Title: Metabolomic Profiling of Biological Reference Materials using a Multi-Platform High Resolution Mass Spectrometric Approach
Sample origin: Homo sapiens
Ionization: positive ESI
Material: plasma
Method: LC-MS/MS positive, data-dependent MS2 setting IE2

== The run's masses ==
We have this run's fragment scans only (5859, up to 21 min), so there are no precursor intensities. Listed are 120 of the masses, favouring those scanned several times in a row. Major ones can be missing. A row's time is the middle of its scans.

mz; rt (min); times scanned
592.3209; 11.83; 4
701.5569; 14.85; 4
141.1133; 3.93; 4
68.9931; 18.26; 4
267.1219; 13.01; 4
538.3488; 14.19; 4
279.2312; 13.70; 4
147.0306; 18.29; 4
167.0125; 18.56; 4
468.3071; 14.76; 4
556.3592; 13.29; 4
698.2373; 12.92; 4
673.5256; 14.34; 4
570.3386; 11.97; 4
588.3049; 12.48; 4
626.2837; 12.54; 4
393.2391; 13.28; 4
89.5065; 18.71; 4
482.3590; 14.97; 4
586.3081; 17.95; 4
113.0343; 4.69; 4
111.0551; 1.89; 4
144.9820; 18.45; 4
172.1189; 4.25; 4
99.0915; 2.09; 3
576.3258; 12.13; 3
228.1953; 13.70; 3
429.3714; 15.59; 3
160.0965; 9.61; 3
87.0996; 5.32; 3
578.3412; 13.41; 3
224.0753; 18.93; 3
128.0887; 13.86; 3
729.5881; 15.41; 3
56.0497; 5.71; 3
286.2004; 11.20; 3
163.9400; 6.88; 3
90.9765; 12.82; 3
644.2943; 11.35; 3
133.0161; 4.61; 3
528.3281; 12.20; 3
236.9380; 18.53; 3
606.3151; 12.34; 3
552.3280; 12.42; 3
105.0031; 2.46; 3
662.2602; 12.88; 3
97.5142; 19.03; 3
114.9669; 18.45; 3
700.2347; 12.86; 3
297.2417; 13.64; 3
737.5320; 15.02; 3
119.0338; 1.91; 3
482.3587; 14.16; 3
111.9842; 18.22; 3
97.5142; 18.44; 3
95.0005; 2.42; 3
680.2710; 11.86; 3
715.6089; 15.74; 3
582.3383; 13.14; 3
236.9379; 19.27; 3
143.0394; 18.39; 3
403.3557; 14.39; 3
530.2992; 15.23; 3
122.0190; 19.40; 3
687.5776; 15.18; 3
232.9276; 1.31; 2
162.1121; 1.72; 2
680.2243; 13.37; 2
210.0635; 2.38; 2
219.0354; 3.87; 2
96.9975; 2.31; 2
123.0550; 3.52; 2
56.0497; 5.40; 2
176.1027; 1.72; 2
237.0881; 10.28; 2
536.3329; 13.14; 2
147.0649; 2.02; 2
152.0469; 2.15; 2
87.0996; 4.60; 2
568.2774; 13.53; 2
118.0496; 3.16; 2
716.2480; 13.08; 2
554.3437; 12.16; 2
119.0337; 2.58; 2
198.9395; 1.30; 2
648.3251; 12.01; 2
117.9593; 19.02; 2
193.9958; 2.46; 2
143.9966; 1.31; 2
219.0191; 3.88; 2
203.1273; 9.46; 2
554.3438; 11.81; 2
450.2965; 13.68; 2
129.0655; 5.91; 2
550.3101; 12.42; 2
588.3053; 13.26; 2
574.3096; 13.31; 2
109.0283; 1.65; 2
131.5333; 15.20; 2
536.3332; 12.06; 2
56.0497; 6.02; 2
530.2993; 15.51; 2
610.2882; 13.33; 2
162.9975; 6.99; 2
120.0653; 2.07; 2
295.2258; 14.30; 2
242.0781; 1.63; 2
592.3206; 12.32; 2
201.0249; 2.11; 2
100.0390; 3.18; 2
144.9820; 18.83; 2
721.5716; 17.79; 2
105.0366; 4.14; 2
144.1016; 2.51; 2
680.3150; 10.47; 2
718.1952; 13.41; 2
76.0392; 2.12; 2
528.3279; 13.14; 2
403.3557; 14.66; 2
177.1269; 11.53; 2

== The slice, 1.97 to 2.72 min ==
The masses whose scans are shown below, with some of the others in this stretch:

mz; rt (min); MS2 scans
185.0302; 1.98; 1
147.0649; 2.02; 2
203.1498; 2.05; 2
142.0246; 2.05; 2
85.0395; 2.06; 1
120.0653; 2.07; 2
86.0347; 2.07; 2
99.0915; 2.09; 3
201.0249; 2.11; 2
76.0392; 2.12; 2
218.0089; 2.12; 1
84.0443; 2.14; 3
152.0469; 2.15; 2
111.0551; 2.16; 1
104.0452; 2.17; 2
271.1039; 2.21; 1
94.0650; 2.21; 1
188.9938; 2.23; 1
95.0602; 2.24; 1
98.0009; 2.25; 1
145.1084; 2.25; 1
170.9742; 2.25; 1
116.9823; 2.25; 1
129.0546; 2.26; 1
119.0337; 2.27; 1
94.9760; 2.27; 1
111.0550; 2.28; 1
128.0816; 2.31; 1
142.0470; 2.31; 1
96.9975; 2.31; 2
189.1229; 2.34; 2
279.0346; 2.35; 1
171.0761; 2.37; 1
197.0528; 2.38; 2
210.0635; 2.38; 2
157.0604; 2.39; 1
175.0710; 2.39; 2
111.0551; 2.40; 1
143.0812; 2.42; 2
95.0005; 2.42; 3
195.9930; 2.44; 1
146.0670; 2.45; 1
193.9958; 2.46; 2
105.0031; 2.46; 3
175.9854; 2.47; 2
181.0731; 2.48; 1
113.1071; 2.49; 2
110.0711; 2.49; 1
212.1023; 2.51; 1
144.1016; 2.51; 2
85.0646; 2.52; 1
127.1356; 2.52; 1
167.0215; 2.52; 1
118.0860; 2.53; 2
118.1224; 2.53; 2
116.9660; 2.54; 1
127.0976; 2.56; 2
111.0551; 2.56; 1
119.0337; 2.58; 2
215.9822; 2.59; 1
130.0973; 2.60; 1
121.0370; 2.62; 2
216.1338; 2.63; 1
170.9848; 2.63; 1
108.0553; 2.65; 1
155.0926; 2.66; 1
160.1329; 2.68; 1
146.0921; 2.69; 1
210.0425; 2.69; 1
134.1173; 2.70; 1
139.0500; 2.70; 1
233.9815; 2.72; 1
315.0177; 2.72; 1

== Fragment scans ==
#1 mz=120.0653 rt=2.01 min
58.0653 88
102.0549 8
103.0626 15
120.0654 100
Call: Ion formula C4H10NO3+; adduct and structure open. Estimated probability 1.00. Likely class: Carboxylic acids and derivatives.
Chance of each structure for C4H9NO3 [M+H]+:
- 0.07 2-hydroxy-N,N-dimethyl-2-oxoethanamine oxide, C[N+](C)([O-])CC(=O)O (in silico)
- 0.04 2-[hydroxy(methyl)amino]propanoic acid, CC(C(=O)O)N(C)O (in silico)
- 0.89 not listed
Peaks:
- 58.0653: C3H8N+
- 102.0549: C4H8NO2+
- 120.0654: C4H10NO3+ precursor

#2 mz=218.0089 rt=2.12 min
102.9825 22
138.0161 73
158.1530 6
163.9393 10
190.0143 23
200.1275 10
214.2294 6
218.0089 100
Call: C5H9NNaO5S+; most likely C5H9NO5S as [M+Na]+. No structure assigned. Estimated probability 0.99.
Chance of each structure for C5H9NO5S [M+Na]+:
- 0.22 CS(=O)(=O)CC(NC=O)C(=O)O (in silico)
- 0.78 not listed
Peaks:
- 102.9825: CH4NaO2S+
- 138.0161: C4H5NNaO3+
- 190.0143: C4H9NNaO4S+
- 218.0089: C5H9NNaO5S+ precursor

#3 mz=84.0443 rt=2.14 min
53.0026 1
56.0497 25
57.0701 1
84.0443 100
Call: C4H6NO+; most likely C4H5NO as [M+H]+. No structure assigned. Estimated probability 0.90.
Chance of each structure for C4H5NO [M+H]+:
- 0.07 3-methylideneazetidin-2-one, C=C1CNC1=O
- 0.04 allyl isocyanate, C=CCN=C=O
- 0.04 3-ethenylaziridin-2-one, C=CC1NC1=O
- 0.85 not listed
Peaks:
- 56.0497: C3H6N+
- 84.0443: C4H6NO+ precursor

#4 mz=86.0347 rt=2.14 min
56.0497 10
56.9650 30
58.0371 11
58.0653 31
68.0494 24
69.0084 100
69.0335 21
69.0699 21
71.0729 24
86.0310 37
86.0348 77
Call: C2H4N3O+; most likely C2H3N3O as [M+H]+. No structure assigned.

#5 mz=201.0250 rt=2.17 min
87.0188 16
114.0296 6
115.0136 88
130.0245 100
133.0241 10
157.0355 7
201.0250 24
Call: C5H5N4O5+; most likely C5H4N4O5 as [M+H]+. No structure assigned. Estimated probability 0.87.
Peaks:
- 87.0188: C2H3N2O2+
- 114.0296: C3H4N3O2+
- 115.0136: C3H3N2O3+
- 130.0245: C3H4N3O3+
- 133.0241: C3H5N2O4+
- 157.0355: C4H5N4O3+
- 201.0250: C5H5N4O5+ precursor

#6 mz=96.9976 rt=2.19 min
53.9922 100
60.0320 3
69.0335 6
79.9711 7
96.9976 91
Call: Neutral losses: HNCO to 53.9922.

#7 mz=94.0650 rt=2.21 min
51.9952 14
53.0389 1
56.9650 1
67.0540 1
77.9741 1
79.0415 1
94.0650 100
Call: Ion formula C6H8N+; adduct and structure open.

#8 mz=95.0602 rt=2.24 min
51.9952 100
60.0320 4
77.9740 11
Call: Best ion formula, uncertain: C5H7N2+. Possibly formed in the source. Much of the strong signal is not assigned to this ion.

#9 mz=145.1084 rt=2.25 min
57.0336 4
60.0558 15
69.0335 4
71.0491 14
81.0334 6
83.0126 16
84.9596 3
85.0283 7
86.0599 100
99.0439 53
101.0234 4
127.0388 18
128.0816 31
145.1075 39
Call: [M+H]+ of C5H12N4O, probably 4-guanidinobutanamide, NC(=O)CCCN=C(N)N. Estimated probability 0.72.
Chance of each structure for C5H12N4O [M+H]+:
- 0.72 4-guanidinobutanamide, NC(=O)CCCN=C(N)N
- 0.05 4-(hydrazinylmethylideneamino)butanamide, NN=CNCCCC(N)=O
- 0.23 not listed
Peaks:
- 57.0336: C3H5O+
- 86.0599: C4H8NO+ (piece *CCCC(N)=O)
- 128.0816: C5H10N3O+
- 145.1075: C5H13N4O+ precursor

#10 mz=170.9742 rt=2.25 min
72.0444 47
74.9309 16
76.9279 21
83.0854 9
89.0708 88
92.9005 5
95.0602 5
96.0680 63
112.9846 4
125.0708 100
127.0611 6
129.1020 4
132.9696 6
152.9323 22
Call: No annotation.

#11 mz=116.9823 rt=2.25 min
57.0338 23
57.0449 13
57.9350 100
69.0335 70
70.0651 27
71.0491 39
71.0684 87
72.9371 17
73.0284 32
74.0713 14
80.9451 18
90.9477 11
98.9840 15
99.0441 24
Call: Best ion formula, uncertain: CH3ClN2NaO+. Another ion of the same compound would help confirm this. Much of the strong signal is not assigned to this ion.

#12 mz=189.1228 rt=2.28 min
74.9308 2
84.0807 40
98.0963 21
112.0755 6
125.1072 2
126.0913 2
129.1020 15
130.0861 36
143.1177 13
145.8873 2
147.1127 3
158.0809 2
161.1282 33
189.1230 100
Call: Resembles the [M+H]+ spectrum of N2-Formyl Lysine (NCCCCC(N=CO)C(=O)O, m/z 175.1077); the precursor differs by +CH2. 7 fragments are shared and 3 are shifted. Ion C8H17N2O3+, neutral C8H16N2O3. The formula is firmer than the structure.
Peaks:
- 84.0807: C5H10N+
- 98.0963: C6H12N+
- 112.0755: C6H10NO+
- 126.0913: C7H12NO+
- 129.1020: C6H13N2O+
- 130.0861: C6H12NO2+
- 143.1177: C7H15N2O+
- 147.1127: C6H15N2O2+
- 158.0809: C7H12NO3+
- 161.1282: C7H17N2O2+
- 189.1230: C8H17N2O3+ precursor

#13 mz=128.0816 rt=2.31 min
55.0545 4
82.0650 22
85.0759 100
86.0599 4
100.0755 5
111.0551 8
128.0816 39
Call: Elutes with scan 9, and together they fit one molecule, C5H12N4O, as [M+H]+ there and [M+H-NH3]+ here. That would make the ion C5H10N3O+.
Peaks:
- 85.0759: C4H9N2+
- 86.0599: C4H8NO+
- 111.0551: C5H7N2O+
- 128.0816: C5H10N3O+ precursor

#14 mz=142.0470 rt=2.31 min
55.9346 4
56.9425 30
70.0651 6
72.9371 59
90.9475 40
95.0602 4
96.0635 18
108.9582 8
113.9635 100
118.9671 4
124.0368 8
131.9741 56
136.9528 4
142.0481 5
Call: Best ion formula, uncertain: C4H9NNaO3+. Much of the strong signal is not assigned to this ion.

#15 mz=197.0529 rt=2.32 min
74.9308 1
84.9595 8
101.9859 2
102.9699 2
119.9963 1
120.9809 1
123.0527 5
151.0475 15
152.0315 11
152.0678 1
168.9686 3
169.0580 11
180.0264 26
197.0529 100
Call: C6H10N2NaO4+; most likely C6H10N2O4 as [M+Na]+. No structure assigned. Estimated probability 0.99.
Chance of each structure for C6H10N2O4 [M+Na]+:
- 0.20 5-amino-2-formamido-5-oxopentanoic acid, NC(=O)CCC(NC=O)C(=O)O (in silico)
- 0.04 4,4-diformamidobutanoic acid, O=CNC(CCC(=O)O)NC=O
- 0.76 not listed
Peaks:
- 123.0527: C4H8N2NaO+
- 151.0475: C5H8N2NaO2+
- 152.0315: C5H7NNaO3+
- 169.0580: C5H10N2NaO3+
- 180.0264: C6H7NNaO4+
- 197.0529: C6H10N2NaO4+ precursor

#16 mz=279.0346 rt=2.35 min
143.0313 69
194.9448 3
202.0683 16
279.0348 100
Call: Formula candidates: C6H13N2NaO7P+, score 0.26.

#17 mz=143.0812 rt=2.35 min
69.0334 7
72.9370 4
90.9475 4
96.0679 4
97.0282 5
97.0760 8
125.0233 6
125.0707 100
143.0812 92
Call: C6H11N2O2+; most likely C6H10N2O2 as [M+H]+. No structure assigned. Estimated probability 0.93.
Chance of each structure for C6H10N2O2 [M+H]+:
- 0.10 [5-(hydrazinylmethyl)furan-2-yl]methanol, NNCc1ccc(CO)o1
- 0.09 1-(1-methylimidazol-4-yl)ethane-1,2-diol, Cn1cnc(C(O)CO)c1
- 0.81 not listed
Peaks:
- 69.0334: C4H5O+
- 97.0282: C5H5O2+
- 97.0760: C5H9N2+
- 125.0707: C6H9N2O+
- 143.0812: C6H11N2O2+ precursor

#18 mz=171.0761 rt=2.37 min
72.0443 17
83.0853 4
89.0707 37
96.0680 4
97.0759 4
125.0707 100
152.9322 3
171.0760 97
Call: Tentatively 1-methyl-5-imidazolelactic acid, Cn1cncc1CC(O)C(=O)O (C7H10N2O3, [M+H]+). Estimated probability 0.50.
Chance of each structure for C7H10N2O3 [M+H]+:
- 0.50 1-methyl-5-imidazolelactic acid, Cn1cncc1CC(O)C(=O)O
- 0.50 not listed
Peaks:
- 72.0443: C3H6NO+
- 89.0707: C3H9N2O+
- 125.0707: C6H9N2O+
- 171.0760: C7H11N2O3+ precursor

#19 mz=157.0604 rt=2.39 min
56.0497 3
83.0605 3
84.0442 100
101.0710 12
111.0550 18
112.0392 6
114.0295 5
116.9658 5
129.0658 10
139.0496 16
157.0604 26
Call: Ion formula C6H9N2O3+; adduct and structure open. Estimated probability 0.99.
Chance of each structure for C6H10N2O4 [M+H-H2O]+:
- 0.07 2-amino-5-formamido-5-oxopentanoic acid, NC(CCC(=O)NC=O)C(=O)O
- 0.06 4-amino-5-formamido-5-oxopentanoic acid, NC(CCC(=O)O)C(=O)NC=O
- 0.87 not listed
Peaks:
- 84.0442: C4H6NO+
- 101.0710: C4H9N2O+
- 111.0550: C5H7N2O+
- 112.0392: C5H6NO2+
- 129.0658: C5H9N2O2+
- 139.0496: C6H7N2O2+
- 157.0604: C6H9N2O3+ precursor

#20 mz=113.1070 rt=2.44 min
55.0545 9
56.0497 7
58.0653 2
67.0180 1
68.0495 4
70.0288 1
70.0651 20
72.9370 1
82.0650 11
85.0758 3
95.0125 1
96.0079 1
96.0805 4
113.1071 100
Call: C6H13N2+; most likely C6H12N2 as [M+H]+. No structure assigned. Estimated probability 0.94.
Peaks:
- 55.0545: C4H7+
- 56.0497: C3H6N+
- 58.0653: C3H8N+
- 68.0495: C4H6N+
- 70.0651: C4H8N+
- 82.0650: C5H8N+
- 85.0758: C4H9N2+
- 96.0805: C6H10N+
- 113.1071: C6H13N2+ precursor

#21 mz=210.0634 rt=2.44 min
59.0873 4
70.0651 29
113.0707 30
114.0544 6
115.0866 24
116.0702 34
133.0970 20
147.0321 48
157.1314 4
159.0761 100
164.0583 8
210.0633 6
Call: C6H13ClN3O3+; most likely C6H12ClN3O3 as [M+H]+. No structure assigned. Estimated probability 0.96.
Chance of each structure for C6H12ClN3O3 [M+H]+:
- 0.23 NC(CCCNC(=O)NCl)C(=O)O (in silico)
- 0.77 not listed
Peaks:
- 70.0651: C4H8N+
- 113.0707: C5H9N2O+
- 114.0544: C5H8NO2+
- 115.0866: C5H11N2O+
- 116.0702: C5H10NO2+
- 133.0970: C5H13N2O2+
- 147.0321: C5H8ClN2O+
- 159.0761: C6H11N2O3+
- 164.0583: C5H11ClN3O+
- 210.0633: C6H13ClN3O3+ precursor

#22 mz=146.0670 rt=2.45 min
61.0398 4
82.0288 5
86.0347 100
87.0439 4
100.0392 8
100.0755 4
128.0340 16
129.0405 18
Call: Best ion formula, uncertain: C3H8N5O2+. Estimated probability 0.53.
Chance of each structure for C3H7N5O2 [M+H]+:
- 0.09 NC1(N)NC(=O)NC(=O)N1 (in silico)
- 0.04 4,6-diamino-4-hydroxy-1,3-dihydro-1,3,5-triazin-2-one, NC1=NC(N)(O)NC(=O)N1
- 0.04 (N-carbamoylcarbamimidoyl)urea, N=C(NC(N)=O)NC(N)=O
- 0.03 1-carbamoyl-3-(diaminomethylidene)urea, NC(=O)NC(=O)N=C(N)N
- 0.80 not listed

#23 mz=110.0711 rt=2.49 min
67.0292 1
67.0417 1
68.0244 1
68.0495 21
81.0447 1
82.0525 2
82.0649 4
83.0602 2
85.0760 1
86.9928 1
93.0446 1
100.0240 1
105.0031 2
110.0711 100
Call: Ion formula C5H8N3+; adduct and structure open. Estimated probability 1.00.
Peaks:
- 67.0292: C3H3N2+
- 68.0495: C4H6N+
- 81.0447: C4H5N2+
- 83.0602: C4H7N2+
- 93.0446: C5H5N2+
- 110.0711: C5H8N3+ precursor

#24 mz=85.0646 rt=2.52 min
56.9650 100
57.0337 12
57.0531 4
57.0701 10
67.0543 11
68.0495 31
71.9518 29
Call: C5H9O+; most likely C5H8O as [M+H]+. No structure assigned.

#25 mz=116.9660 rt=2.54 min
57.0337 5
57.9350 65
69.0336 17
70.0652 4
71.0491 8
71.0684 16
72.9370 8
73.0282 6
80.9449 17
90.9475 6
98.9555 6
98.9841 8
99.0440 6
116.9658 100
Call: Likely inorganic or metal-containing ion. Estimated probability 0.80.

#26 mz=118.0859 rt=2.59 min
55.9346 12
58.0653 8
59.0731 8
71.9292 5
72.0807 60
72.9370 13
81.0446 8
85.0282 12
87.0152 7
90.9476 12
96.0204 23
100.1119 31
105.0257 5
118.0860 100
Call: Ion formula C5H12NO2+; adduct and structure open.

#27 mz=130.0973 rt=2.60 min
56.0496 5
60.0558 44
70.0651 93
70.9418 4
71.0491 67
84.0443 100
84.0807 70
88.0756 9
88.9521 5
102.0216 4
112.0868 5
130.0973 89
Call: Ion formula C5H12N3O+; adduct and structure open. Estimated probability 0.98.
Chance of each structure for C5H11N3O [M+H]+:
- 0.24 4-guanidinobutanal, N=C(N)NCCCC=O
- 0.04 2-hydroxypyrrolidine-1-carboximidamide, N=C(N)N1CCCC1O
- 0.72 not listed
Peaks:
- 56.0496: C3H6N+
- 70.0651: C4H8N+
- 71.0491: C4H7O+
- 84.0443: C4H6NO+
- 88.0756: C4H10NO+
- 112.0868: C5H10N3+
- 130.0973: C5H12N3O+ precursor

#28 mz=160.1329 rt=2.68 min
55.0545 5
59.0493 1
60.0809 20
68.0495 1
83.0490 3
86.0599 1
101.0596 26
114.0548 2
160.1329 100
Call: Ion formula C8H18NO2+; adduct and structure open. Estimated probability 1.00.
Peaks:
- 55.0545: C4H7+
- 60.0809: C3H10N+
- 83.0490: C5H7O+
- 101.0596: C5H9O2+
- 160.1329: C8H18NO2+ precursor

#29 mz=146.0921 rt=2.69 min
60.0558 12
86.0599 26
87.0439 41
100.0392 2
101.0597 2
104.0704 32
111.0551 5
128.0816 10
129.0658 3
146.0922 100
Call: [M+H]+ of 4-guanidinobutanoic acid (C5H11N3O2); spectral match. NC(N)=NCCCC(=O)O.
Peaks:
- 86.0599: C4H8NO+
- 87.0439: C4H7O2+ (piece *CCCC(=O)O)
- 104.0704: C4H10NO2+
- 111.0551: C5H7N2O+
- 128.0816: C5H10N3O+
- 129.0658: C5H9N2O2+
- 146.0922: C5H12N3O2+ precursor

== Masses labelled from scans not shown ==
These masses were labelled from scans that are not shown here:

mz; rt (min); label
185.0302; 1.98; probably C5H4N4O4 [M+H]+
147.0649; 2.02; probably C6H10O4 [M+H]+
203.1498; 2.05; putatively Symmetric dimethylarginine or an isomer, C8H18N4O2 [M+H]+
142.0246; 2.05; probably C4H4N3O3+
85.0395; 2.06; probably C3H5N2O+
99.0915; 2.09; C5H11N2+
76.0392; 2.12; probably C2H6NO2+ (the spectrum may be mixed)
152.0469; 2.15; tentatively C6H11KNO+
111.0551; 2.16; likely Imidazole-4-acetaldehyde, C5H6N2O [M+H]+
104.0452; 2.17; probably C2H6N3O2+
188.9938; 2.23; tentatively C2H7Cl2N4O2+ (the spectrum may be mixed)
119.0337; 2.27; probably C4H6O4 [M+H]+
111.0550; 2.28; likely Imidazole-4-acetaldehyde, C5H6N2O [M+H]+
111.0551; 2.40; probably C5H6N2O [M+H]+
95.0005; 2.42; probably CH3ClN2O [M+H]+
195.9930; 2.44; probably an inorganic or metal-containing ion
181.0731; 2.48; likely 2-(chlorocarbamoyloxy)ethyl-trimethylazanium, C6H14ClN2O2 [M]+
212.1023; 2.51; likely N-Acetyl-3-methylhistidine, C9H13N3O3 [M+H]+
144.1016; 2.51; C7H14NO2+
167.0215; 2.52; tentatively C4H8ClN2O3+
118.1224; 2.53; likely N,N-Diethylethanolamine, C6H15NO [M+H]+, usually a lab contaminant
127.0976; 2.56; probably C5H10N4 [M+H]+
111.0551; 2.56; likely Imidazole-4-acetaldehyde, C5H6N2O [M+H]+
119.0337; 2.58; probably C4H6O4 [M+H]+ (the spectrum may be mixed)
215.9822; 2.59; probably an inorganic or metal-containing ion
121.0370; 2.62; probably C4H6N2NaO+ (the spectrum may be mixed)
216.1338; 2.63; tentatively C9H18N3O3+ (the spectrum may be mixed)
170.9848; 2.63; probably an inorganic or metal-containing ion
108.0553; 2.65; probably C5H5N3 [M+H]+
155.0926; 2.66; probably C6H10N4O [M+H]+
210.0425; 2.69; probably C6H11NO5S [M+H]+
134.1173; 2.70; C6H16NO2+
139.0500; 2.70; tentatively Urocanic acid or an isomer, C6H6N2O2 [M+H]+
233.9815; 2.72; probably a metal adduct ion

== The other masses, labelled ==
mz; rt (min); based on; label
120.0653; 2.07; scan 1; C4H10NO3+
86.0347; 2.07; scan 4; probably C2H3N3O [M+H]+
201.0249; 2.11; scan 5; probably C5H4N4O5 [M+H]+
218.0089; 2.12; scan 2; probably C5H9NO5S [M+Na]+
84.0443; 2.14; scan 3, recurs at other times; probably C4H5NO [M+H]+ (perhaps background, or a peak's tail)
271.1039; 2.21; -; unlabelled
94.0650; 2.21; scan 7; probably C6H8N+
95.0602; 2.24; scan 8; tentatively C5H7N2+ (the spectrum may be mixed)
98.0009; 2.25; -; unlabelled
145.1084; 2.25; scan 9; likely 4-guanidinobutanamide, C5H12N4O [M+H]+
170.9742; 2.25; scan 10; unlabelled
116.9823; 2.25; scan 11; tentatively CH3ClN2NaO+ (the spectrum may be mixed)
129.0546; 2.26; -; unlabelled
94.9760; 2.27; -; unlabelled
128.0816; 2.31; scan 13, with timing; probably [M+H-NH3]+ of the molecule that gives 145.1084 (likely 4-guanidinobutanamide)
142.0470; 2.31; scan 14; tentatively C4H9NNaO3+ (the spectrum may be mixed)
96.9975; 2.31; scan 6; unlabelled
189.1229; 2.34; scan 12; probably C8H16N2O3 [M+H]+
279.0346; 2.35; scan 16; unlabelled
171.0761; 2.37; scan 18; tentatively 1-methyl-5-imidazolelactic acid, C7H10N2O3 [M+H]+
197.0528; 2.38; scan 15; probably C6H10N2O4 [M+Na]+
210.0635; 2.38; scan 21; probably C6H12ClN3O3 [M+H]+
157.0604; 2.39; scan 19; C6H9N2O3+
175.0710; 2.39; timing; probably [M+H]+ of the molecule that gives 197.0528 (C6H10N2O4)
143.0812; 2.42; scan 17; probably C6H10N2O2 [M+H]+
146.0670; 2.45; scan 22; tentatively C3H8N5O2+
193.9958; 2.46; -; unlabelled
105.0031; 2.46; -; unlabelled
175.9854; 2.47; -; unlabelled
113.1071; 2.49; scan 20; probably C6H12N2 [M+H]+
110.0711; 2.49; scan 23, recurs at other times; C5H8N3+ (perhaps background, or a peak's tail)
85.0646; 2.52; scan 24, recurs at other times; probably C5H8O [M+H]+ (perhaps background, or a peak's tail)
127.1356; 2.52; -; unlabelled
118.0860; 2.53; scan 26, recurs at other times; probably C5H12NO2+ (perhaps background, or a peak's tail)
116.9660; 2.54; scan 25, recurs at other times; probably an inorganic or metal-containing ion (perhaps background, or a peak's tail)
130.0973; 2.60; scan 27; C5H12N3O+
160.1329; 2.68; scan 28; C8H18NO2+
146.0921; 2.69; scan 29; putatively 4-guanidinobutanoic acid, C5H11N3O2 [M+H]+
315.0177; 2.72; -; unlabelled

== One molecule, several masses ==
- At 2.25 min, 2 masses probably come from one molecule, likely 4-guanidinobutanamide (C5H12N4O): 145.1084 [M+H]+ and 128.0816 [M+H-NH3]+.
- At 2.38 min, 2 masses probably come from one molecule, C6H10N2O4: 197.0528 [M+Na]+ and 175.0710 [M+H]+.